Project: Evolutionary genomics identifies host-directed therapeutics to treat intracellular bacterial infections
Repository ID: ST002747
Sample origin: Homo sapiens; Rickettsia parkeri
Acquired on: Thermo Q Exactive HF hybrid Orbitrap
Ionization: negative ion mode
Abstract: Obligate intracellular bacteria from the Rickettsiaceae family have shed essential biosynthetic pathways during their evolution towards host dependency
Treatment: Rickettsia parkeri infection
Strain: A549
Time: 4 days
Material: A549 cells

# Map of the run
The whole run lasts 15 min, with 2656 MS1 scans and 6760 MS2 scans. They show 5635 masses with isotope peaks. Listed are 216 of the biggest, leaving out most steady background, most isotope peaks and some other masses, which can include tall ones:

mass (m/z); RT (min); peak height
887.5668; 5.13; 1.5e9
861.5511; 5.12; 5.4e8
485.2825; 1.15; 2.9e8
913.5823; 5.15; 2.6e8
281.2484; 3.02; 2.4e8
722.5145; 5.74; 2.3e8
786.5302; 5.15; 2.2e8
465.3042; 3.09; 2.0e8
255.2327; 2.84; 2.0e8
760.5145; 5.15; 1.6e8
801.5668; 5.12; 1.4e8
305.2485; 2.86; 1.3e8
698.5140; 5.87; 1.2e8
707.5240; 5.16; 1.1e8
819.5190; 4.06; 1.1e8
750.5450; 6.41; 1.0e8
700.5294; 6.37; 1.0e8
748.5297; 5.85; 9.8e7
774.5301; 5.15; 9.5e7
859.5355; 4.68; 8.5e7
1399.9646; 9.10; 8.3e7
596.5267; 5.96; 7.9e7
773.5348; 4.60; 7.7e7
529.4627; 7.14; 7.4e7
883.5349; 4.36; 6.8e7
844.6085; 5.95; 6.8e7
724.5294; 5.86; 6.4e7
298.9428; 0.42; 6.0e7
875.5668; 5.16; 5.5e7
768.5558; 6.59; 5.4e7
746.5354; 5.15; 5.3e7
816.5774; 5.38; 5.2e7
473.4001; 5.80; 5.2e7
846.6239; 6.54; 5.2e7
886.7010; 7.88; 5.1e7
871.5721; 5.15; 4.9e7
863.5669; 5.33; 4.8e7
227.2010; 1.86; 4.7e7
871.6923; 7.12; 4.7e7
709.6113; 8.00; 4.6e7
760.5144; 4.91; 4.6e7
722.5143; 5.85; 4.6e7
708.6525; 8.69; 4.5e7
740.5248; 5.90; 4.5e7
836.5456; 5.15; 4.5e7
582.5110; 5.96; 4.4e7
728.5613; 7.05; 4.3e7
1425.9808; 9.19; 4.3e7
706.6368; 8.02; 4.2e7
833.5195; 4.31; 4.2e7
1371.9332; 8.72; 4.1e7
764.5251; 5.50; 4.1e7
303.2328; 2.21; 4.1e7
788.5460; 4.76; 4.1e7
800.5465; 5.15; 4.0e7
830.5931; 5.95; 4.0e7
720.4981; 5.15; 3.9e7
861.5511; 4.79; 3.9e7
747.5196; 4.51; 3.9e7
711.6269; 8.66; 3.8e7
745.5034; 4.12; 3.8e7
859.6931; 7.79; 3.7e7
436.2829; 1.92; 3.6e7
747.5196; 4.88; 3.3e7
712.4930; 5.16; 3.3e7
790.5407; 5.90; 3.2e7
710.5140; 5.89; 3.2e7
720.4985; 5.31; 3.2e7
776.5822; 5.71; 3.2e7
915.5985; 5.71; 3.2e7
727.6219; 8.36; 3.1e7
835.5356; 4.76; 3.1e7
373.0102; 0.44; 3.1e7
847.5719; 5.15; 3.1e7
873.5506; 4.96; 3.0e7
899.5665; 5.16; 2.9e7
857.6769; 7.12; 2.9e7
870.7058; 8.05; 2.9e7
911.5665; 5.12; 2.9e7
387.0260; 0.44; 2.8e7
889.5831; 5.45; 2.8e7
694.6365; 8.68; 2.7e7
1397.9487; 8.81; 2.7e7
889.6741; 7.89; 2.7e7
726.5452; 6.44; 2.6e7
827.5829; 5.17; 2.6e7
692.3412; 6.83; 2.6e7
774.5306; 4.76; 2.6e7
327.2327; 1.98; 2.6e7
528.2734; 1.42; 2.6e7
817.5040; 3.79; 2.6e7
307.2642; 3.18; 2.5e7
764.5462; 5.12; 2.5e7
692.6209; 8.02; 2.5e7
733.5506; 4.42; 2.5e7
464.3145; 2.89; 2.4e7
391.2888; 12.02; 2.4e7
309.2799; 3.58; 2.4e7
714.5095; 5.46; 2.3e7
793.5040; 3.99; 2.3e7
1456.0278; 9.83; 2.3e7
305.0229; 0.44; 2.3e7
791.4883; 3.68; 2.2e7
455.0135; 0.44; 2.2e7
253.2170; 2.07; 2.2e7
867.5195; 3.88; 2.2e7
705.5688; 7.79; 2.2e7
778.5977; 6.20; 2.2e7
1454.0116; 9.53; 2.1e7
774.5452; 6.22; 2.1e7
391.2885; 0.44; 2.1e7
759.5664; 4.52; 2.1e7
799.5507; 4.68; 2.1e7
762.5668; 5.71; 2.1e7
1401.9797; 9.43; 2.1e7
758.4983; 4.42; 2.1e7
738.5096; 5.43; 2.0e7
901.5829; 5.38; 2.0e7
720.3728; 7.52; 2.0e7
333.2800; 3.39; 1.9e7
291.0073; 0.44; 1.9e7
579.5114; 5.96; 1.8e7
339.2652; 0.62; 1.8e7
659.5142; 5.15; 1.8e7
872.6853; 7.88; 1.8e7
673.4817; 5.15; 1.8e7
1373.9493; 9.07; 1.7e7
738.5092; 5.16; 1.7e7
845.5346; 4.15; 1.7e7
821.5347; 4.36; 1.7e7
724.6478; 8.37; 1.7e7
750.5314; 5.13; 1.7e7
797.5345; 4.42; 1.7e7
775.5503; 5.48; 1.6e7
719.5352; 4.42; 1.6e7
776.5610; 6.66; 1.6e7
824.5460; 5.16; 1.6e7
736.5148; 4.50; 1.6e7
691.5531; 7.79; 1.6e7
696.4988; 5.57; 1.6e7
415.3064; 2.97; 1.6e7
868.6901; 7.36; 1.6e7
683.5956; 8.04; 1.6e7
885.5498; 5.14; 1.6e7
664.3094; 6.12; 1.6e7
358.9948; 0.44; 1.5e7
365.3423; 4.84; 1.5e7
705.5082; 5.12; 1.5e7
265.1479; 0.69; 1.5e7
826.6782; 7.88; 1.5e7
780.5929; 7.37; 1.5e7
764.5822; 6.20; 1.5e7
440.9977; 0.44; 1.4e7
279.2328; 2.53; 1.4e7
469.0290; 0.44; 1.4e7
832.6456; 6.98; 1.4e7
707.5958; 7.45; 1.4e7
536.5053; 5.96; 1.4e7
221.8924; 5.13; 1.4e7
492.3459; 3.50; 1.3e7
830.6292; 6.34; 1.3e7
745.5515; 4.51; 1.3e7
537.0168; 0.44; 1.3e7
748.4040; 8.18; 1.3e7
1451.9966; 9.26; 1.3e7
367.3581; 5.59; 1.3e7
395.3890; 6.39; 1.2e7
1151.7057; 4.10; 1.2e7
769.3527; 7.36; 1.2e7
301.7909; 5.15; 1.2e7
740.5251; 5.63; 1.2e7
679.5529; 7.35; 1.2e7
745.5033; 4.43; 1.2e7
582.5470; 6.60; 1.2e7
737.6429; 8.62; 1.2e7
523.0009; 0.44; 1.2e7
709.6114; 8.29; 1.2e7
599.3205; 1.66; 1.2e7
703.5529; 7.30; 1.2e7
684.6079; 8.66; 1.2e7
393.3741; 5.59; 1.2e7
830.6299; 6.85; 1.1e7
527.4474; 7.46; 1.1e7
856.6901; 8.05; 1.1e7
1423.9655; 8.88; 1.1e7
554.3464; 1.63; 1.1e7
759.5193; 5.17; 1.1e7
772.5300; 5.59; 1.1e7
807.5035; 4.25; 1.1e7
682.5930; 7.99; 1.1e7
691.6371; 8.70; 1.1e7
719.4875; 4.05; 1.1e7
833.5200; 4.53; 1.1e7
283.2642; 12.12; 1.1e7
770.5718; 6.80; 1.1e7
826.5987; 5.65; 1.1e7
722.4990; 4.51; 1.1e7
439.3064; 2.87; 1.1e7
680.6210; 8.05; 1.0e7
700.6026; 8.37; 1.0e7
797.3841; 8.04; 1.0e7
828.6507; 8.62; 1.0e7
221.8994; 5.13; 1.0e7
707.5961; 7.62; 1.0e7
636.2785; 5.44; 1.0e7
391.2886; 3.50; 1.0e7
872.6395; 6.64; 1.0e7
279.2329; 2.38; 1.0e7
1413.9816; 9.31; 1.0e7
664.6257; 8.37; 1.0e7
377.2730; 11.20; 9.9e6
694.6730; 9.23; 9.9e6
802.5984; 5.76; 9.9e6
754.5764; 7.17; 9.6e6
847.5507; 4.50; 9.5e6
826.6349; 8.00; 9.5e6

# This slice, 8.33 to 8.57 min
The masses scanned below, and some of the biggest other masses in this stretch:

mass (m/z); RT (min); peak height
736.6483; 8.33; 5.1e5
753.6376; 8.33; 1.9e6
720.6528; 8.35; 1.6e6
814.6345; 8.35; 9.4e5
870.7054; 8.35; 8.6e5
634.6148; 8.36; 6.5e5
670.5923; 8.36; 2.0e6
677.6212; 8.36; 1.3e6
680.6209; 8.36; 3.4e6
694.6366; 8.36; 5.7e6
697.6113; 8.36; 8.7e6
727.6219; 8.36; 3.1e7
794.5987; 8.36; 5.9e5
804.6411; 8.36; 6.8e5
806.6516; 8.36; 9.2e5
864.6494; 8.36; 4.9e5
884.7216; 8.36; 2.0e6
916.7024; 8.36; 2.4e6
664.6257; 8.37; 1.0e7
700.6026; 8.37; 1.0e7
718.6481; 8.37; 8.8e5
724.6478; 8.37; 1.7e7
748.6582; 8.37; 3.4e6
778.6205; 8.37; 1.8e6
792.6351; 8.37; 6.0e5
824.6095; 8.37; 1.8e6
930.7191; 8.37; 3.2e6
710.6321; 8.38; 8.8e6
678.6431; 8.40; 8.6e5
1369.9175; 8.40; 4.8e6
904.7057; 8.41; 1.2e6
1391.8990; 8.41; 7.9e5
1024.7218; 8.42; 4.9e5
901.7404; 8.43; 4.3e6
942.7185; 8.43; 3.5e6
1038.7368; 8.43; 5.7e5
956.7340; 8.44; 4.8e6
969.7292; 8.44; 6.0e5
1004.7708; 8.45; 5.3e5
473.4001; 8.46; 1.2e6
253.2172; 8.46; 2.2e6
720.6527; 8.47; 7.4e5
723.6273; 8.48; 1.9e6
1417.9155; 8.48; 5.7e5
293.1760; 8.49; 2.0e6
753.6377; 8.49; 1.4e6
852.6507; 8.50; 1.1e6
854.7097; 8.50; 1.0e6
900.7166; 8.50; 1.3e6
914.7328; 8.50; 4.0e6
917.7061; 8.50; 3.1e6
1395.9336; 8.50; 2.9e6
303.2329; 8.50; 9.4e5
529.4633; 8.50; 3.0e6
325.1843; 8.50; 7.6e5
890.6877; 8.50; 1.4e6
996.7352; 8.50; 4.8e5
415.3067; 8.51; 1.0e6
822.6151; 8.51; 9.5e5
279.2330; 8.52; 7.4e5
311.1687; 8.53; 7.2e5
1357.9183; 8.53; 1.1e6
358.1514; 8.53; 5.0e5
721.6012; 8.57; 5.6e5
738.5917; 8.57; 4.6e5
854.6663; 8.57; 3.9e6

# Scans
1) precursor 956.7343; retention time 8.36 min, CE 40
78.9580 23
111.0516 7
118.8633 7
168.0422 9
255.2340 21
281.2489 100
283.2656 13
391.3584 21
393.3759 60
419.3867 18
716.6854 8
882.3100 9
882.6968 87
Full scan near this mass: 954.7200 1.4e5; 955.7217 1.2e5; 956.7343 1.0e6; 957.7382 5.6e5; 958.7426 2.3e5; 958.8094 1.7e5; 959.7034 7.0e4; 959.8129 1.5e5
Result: Fragment formulas: 882.6968 C51H97NO8P-, 281.2489 C18H33O2-, 78.9580 O3P-. Likely formula C52H100NO8P ([M+CH3COO]-, ion C54H103NO10P-). Likely class: Glycerophospholipids.

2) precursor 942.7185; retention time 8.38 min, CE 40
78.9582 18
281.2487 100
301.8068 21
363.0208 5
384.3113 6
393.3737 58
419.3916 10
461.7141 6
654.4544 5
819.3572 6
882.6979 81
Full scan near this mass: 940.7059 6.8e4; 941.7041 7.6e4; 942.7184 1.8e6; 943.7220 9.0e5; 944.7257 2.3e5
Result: Appears at about the same time as scan 1, and the two masses fit one molecule, C52H100NO8P, as [M+CH3COO]- there and [M+HCOO]- here. Assigned product ions: 393.3737 C26H49O2-, 281.2487 C18H33O2-, 78.9582 O3P-. [M+HCOO]- of PC 18:1_26:1, C52H100NO8P (rule-based lipid annotation). Double-bond positions are not determined.

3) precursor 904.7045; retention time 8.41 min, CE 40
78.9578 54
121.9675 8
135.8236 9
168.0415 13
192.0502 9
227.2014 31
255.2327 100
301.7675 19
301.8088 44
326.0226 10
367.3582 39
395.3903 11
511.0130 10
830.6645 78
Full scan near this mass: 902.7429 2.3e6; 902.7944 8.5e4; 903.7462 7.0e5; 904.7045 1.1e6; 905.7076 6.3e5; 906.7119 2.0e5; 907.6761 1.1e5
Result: Peaks explained: 830.6645 C47H93NO8P-, 367.3582 C24H47O2-, 255.2327 C16H31O2-. The fragments point to phosphatidylcholine: PC 16:0_24:0, C48H96NO8P, [M+CH3COO]-.

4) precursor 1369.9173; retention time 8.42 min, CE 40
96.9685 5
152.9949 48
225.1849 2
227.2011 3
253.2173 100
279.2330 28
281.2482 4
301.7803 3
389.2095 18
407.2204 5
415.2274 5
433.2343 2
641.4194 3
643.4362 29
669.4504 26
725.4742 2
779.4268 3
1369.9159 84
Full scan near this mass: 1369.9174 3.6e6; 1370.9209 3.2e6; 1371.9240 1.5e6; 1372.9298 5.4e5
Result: Fragments: 253.2173 C16H29O2-, 152.9949 C3H6O5P-. Likely formula C75H136O17P2 ([M-H]-, ion C75H135O17P2-). Likely class: Glycerophospholipids.

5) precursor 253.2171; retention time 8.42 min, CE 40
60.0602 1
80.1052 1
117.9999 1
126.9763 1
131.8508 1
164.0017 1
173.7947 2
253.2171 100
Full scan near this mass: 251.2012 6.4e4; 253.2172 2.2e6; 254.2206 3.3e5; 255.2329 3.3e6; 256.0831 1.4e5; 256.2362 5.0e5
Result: Ion formula probably C16H29O2-. A better scan would help confirm this.

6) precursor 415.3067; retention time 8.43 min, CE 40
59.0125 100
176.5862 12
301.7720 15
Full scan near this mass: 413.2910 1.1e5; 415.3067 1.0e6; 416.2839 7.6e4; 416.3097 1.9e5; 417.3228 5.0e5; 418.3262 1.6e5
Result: Ion formula probably C23H43O6-.

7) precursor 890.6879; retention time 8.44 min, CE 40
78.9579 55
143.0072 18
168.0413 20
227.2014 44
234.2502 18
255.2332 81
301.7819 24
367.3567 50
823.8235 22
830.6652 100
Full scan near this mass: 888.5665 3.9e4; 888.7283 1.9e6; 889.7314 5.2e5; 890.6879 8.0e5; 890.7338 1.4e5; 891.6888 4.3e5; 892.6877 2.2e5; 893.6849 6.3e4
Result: Assigned ions: 830.6652 C47H93NO8P-, 367.3567 C24H47O2-, 255.2332 C16H31O2-, 227.2014 C14H27O2-. [M+HCOO]- of PC 16:0_24:0, C48H96NO8P (rule-based lipid annotation).

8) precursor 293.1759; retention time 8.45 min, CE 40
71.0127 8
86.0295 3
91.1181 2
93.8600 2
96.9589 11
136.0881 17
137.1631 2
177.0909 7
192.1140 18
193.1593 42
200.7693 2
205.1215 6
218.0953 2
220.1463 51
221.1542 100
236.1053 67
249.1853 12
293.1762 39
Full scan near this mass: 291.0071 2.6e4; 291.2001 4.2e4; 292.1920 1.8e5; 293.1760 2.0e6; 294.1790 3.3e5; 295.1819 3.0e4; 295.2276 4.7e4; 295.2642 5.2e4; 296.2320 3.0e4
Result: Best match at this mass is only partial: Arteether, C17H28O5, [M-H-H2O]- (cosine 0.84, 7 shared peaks). Ranked ion formulas (unconfirmed): C17H25O4-, score 0.92. If C17H25O4-: peaks explained: 249.1853 C16H25O2-, 221.1542 C14H21O2-, 193.1593 C13H21O-, 177.0909 C11H13O2-. Precursor loses CO2 to 249.1853.

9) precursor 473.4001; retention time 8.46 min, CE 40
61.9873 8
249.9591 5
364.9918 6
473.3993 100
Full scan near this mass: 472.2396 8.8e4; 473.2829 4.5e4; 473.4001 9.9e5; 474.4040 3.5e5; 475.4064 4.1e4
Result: Ion formula probably C31H53O3-. A better scan would help confirm this.

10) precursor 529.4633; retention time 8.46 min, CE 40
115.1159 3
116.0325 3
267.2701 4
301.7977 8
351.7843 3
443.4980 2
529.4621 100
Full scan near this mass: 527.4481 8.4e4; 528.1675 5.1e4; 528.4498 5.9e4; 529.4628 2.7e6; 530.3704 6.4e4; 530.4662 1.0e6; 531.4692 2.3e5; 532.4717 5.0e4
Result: Ion formula probably C35H61O3-.

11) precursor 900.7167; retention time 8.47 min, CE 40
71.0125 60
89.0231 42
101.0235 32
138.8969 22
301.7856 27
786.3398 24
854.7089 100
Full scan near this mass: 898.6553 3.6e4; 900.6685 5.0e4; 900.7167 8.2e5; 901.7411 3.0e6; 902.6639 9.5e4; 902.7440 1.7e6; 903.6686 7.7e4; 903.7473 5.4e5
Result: Peaks explained: 854.7089 C50H96NO9-, 101.0235 C4H5O3-. Ion formula probably C51H98NO11-.

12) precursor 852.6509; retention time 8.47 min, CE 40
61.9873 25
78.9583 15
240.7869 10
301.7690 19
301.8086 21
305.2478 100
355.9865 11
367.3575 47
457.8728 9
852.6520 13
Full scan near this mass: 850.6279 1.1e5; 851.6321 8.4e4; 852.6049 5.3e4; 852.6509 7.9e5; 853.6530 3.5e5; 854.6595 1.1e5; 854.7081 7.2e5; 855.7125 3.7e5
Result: Assigned ions: 367.3575 C24H47O2-, 305.2478 C20H33O2-, 78.9583 O3P-. Composition C49H91NO8P-; not identified further. Likely class: Glycerophospholipids.

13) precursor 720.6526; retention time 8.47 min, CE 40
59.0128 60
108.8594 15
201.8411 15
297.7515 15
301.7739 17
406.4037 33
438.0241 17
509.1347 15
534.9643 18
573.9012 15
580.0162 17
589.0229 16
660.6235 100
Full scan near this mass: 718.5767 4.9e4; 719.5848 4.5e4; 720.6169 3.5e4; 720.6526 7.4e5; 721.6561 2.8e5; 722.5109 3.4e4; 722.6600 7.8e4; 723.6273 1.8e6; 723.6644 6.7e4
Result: Assigned product ions: 406.4037 C27H52NO-, 59.0128 C2H3O2-. Ion formula probably C45H86NO5-.

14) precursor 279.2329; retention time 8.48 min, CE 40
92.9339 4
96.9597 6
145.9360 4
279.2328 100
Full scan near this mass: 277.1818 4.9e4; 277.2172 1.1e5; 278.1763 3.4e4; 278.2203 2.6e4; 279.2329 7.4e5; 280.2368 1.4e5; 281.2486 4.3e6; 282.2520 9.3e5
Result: Ion formula probably C18H31O2-. Possibly formed in the source.

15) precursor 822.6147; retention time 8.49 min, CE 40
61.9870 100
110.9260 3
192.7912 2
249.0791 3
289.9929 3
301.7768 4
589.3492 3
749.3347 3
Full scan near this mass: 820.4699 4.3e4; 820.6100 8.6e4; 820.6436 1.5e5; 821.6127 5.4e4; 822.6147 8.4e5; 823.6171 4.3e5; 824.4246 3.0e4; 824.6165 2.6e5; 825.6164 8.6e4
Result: Ion formula probably C45H90ClNO7P-. Another ion of the same compound would help confirm this.

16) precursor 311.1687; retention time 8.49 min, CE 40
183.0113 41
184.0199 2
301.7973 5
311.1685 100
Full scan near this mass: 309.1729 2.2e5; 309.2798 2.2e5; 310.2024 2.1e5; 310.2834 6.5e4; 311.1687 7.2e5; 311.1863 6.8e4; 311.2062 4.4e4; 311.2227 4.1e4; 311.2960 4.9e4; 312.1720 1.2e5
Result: Likely formula C17H28O3S ([M-H]-, ion C17H27O3S-). Likely class: Benzene and substituted derivatives.
Ranked candidates for C17H28O3S [M-H]-:
- 4-undecan-3-ylbenzenesulfonic acid, CCCCCCCCC(CC)c1ccc(S(=O)(=O)O)cc1 0.13
- 4-undecan-6-ylbenzenesulfonic acid, CCCCCC(CCCCC)c1ccc(S(=O)(=O)O)cc1 0.11
- C11-LAS, CCCCCCC(CCCC)c1ccc(S(=O)(=O)O)cc1 0.07
- 4-undecan-2-ylbenzenesulfonic acid, CCCCCCCCCC(C)c1ccc(S(=O)(=O)O)cc1 0.07
- none of these 0.62

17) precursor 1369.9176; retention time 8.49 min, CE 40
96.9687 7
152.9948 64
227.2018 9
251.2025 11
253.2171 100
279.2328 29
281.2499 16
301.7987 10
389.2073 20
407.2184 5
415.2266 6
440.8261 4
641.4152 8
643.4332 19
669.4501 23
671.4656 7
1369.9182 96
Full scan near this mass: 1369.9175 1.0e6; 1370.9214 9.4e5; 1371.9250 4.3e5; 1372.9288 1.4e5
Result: Fragment formulas: 253.2171 C16H29O2-, 152.9948 C3H6O5P-. Likely formula C75H136O17P2 ([M-H]-, ion C75H135O17P2-). Likely class: Glycerophospholipids.

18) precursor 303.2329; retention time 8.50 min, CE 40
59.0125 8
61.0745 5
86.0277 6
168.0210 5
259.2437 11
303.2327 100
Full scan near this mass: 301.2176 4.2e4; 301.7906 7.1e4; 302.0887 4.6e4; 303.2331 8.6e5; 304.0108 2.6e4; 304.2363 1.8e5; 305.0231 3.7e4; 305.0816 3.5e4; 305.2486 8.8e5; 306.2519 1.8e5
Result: Likely formula C20H32O2 ([M-H]-, ion C20H31O2-).

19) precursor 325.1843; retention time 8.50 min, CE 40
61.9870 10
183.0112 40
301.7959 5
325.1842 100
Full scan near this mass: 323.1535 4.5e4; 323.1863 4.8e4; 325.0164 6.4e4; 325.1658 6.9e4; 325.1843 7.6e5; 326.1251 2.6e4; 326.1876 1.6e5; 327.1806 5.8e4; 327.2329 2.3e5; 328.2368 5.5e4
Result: Composition C18H29O3S-; not identified further. Likely class: Benzene and substituted derivatives.

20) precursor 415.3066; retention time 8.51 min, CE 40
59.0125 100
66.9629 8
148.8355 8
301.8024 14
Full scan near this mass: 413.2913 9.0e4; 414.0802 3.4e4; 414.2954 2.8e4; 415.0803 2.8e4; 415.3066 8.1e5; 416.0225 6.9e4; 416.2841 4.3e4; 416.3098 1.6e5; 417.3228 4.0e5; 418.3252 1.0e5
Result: Ion formula probably C23H43O6-.

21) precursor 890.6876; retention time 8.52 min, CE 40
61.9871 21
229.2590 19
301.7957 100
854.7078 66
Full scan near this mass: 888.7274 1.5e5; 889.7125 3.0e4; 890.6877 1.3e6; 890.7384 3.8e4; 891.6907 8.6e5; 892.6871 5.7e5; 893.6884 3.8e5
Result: Elutes with scan 11, and together they fit one molecule, C50H97NO9, as [M+HCOO]- there and [M+Cl]- here. Going by this scan only: Composition C49H97NO10P-; not identified further. A better scan would help confirm this. Some main peaks are unassigned, so the spectrum may be mixed.

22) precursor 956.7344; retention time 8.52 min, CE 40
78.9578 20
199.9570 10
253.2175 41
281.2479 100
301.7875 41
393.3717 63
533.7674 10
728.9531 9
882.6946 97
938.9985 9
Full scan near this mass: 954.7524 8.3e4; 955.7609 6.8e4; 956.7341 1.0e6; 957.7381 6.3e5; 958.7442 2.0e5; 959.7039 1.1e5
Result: Elutes with scan 2, and the two masses fit one molecule, C52H100NO8P, as [M+HCOO]- there and [M+CH3COO]- here. Assigned product ions: 882.6946 C51H97NO8P-, 281.2479 C18H33O2-. [M+CH3COO]- of PC 18:1_26:1, C52H100NO8P (rule-based lipid annotation). Chain lengths come from the fragments; sn-positions and double-bond positions are open.

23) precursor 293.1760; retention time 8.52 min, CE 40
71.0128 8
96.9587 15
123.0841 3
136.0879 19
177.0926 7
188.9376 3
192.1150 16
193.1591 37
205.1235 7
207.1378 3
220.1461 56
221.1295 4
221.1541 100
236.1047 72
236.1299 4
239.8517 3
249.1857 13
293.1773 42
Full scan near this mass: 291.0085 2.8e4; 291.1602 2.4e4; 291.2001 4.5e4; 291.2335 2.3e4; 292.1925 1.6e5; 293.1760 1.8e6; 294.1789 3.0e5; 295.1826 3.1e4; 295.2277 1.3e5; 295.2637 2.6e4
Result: Assigned product ions: 221.1541 C14H21O2-, 193.1591 C13H21O-. The ion is best explained as C17H25O4-.

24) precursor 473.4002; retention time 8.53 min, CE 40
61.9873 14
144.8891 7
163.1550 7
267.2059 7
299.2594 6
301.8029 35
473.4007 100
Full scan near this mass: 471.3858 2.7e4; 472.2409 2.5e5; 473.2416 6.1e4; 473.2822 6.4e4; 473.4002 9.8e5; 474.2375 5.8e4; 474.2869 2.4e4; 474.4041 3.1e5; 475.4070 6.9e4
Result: Ion formula probably C31H53O3-. A better scan would help confirm this.

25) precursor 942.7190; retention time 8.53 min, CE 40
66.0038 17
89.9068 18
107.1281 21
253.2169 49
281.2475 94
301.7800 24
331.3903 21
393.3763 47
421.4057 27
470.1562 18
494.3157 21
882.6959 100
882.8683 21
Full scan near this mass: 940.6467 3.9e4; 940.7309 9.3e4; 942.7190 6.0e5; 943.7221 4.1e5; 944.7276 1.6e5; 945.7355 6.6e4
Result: Appears at about the same time as scan 1, and the two masses fit one molecule, C52H100NO8P, as [M+CH3COO]- there and [M+HCOO]- here. That would make the ion C53H101NO10P-.

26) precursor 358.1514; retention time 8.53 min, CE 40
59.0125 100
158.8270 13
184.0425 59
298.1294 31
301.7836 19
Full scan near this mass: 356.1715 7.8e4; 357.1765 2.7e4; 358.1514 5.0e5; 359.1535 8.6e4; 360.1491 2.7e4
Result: Ion formula probably C16H24NO8-.

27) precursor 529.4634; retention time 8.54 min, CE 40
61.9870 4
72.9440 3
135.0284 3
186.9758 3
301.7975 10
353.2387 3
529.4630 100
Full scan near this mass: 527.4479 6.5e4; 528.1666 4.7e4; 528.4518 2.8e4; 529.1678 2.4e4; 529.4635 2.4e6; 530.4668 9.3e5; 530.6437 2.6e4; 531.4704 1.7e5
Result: Ion formula probably C35H61O3-. A better scan would help confirm this.

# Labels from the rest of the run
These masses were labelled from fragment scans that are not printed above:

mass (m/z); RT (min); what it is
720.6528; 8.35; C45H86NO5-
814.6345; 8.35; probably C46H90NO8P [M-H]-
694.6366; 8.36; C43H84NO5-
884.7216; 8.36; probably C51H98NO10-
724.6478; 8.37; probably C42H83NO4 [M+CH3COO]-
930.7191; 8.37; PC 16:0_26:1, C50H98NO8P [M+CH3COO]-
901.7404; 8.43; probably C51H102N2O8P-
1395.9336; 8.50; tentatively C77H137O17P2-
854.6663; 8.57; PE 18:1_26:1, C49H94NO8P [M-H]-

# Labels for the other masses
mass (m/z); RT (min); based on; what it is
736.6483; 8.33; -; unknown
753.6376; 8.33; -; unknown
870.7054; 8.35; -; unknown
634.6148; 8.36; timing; probably [M-H]- of the molecule that gives 694.6366 (C41H81NO3)
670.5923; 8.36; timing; probably [M+Cl]- of the molecule that gives 694.6366 (C41H81NO3)
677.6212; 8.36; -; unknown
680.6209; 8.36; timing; probably [M+HCOO]- of the molecule that gives 694.6366 (C41H81NO3)
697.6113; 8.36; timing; probably [M+NO3]- of the molecule that gives 694.6366 (C41H81NO3)
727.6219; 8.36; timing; probably [M+NO3]- of the molecule that gives 724.6478 (C42H83NO4)
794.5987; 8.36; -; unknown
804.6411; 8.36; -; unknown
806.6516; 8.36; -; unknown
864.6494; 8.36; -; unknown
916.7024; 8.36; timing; probably [M+HCOO]- of the molecule that gives 930.7191 (PC 16:0_26:1)
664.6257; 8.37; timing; probably [M-H]- of the molecule that gives 724.6478 (C42H83NO4)
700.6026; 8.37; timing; probably [M+Cl]- of the molecule that gives 724.6478 (C42H83NO4)
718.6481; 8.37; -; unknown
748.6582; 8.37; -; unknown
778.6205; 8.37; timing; probably [M+CF3COO]- of the molecule that gives 724.6478 (C42H83NO4)
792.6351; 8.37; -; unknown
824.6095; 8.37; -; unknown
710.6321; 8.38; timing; probably [M+HCOO]- of the molecule that gives 724.6478 (C42H83NO4)
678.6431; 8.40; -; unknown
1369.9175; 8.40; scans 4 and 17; probably C75H136O17P2 [M-H]-
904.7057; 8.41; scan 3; PC 16:0_24:0, C48H96NO8P [M+CH3COO]-
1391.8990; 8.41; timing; probably [M+Na-2H]- of the molecule that gives 1369.9175 (C75H136O17P2)
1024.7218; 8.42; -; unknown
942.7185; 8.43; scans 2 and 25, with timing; probably [M+HCOO]- of the molecule that gives 956.7340 (PC 18:1_26:1)
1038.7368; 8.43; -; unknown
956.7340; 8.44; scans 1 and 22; PC 18:1_26:1, C52H100NO8P [M+CH3COO]-
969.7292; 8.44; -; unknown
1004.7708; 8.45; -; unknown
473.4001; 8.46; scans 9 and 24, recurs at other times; tentatively C31H53O3- (perhaps background, or a peak's tail)
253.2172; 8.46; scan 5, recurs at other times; tentatively C16H29O2- (perhaps background, or a peak's tail)
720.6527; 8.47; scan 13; tentatively C45H86NO5-
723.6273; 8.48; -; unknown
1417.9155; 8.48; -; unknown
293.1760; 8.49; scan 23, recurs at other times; C17H25O4- (perhaps background, or a peak's tail)
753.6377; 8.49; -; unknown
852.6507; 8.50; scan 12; C49H91NO8P-
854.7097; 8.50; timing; probably [M-H]- of the molecule that gives 900.7166 (tentatively C50H97NO9)
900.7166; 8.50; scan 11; tentatively C51H98NO11-, which with 854.7097, 914.7328 and 917.7061 fits [M+HCOO]- of C50H97NO9
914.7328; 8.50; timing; probably [M+CH3COO]- of the molecule that gives 900.7166 (tentatively C50H97NO9)
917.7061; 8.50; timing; probably [M+NO3]- of the molecule that gives 900.7166 (tentatively C50H97NO9)
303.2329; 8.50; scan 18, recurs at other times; probably C20H32O2 [M-H]- (perhaps background, or a peak's tail)
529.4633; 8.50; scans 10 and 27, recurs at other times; tentatively C35H61O3- (perhaps background, or a peak's tail)
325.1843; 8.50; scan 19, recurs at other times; C18H29O3S- (perhaps background, or a peak's tail)
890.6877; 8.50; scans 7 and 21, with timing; PC 16:0_24:0, C48H96NO8P [M+HCOO]-, though it may just be [M+Cl]- of the molecule that gives 900.7166 (tentatively C50H97NO9)
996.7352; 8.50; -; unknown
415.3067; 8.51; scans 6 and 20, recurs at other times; tentatively C23H43O6- (perhaps background, or a peak's tail)
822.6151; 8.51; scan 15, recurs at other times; tentatively C45H90ClNO7P- (perhaps background, or a peak's tail)
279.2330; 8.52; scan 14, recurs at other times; tentatively C18H31O2- (perhaps background, or a peak's tail)
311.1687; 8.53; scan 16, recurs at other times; probably C17H28O3S [M-H]- (perhaps background, or a peak's tail)
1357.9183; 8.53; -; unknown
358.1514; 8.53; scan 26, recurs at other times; tentatively C16H24NO8- (perhaps background, or a peak's tail)
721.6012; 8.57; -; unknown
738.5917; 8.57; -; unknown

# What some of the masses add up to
- At 8.36 min, 5 masses probably come from one molecule, C41H81NO3: 694.6366 [M+CH3COO]-, 634.6148 [M-H]-, 680.6209 [M+HCOO]-, 670.5923 [M+Cl]- and 697.6113 [M+NO3]-.
- At 8.37 min, 2 masses probably come from one molecule, PC 16:0_26:1 (C50H98NO8P): 930.7191 [M+CH3COO]- and 916.7024 [M+HCOO]-.
- At 8.37 min, 6 masses probably come from one molecule, C42H83NO4: 724.6478 [M+CH3COO]-, 664.6257 [M-H]-, 710.6321 [M+HCOO]-, 700.6026 [M+Cl]-, 727.6219 [M+NO3]- and 778.6205 [M+CF3COO]-.
- At 8.40 min, 2 masses probably come from one molecule, C75H136O17P2: 1369.9175 [M-H]- and 1391.8990 [M+Na-2H]-.
- At 8.44 min, 2 masses probably come from one molecule, PC 18:1_26:1 (C52H100NO8P): 956.7340 [M+CH3COO]- and 942.7185 [M+HCOO]-.
- At 8.50 min, 4 masses probably come from one molecule, C50H97NO9: 900.7166 [M+HCOO]-, 854.7097 [M-H]-, 914.7328 [M+CH3COO]- and 917.7061 [M+NO3]-.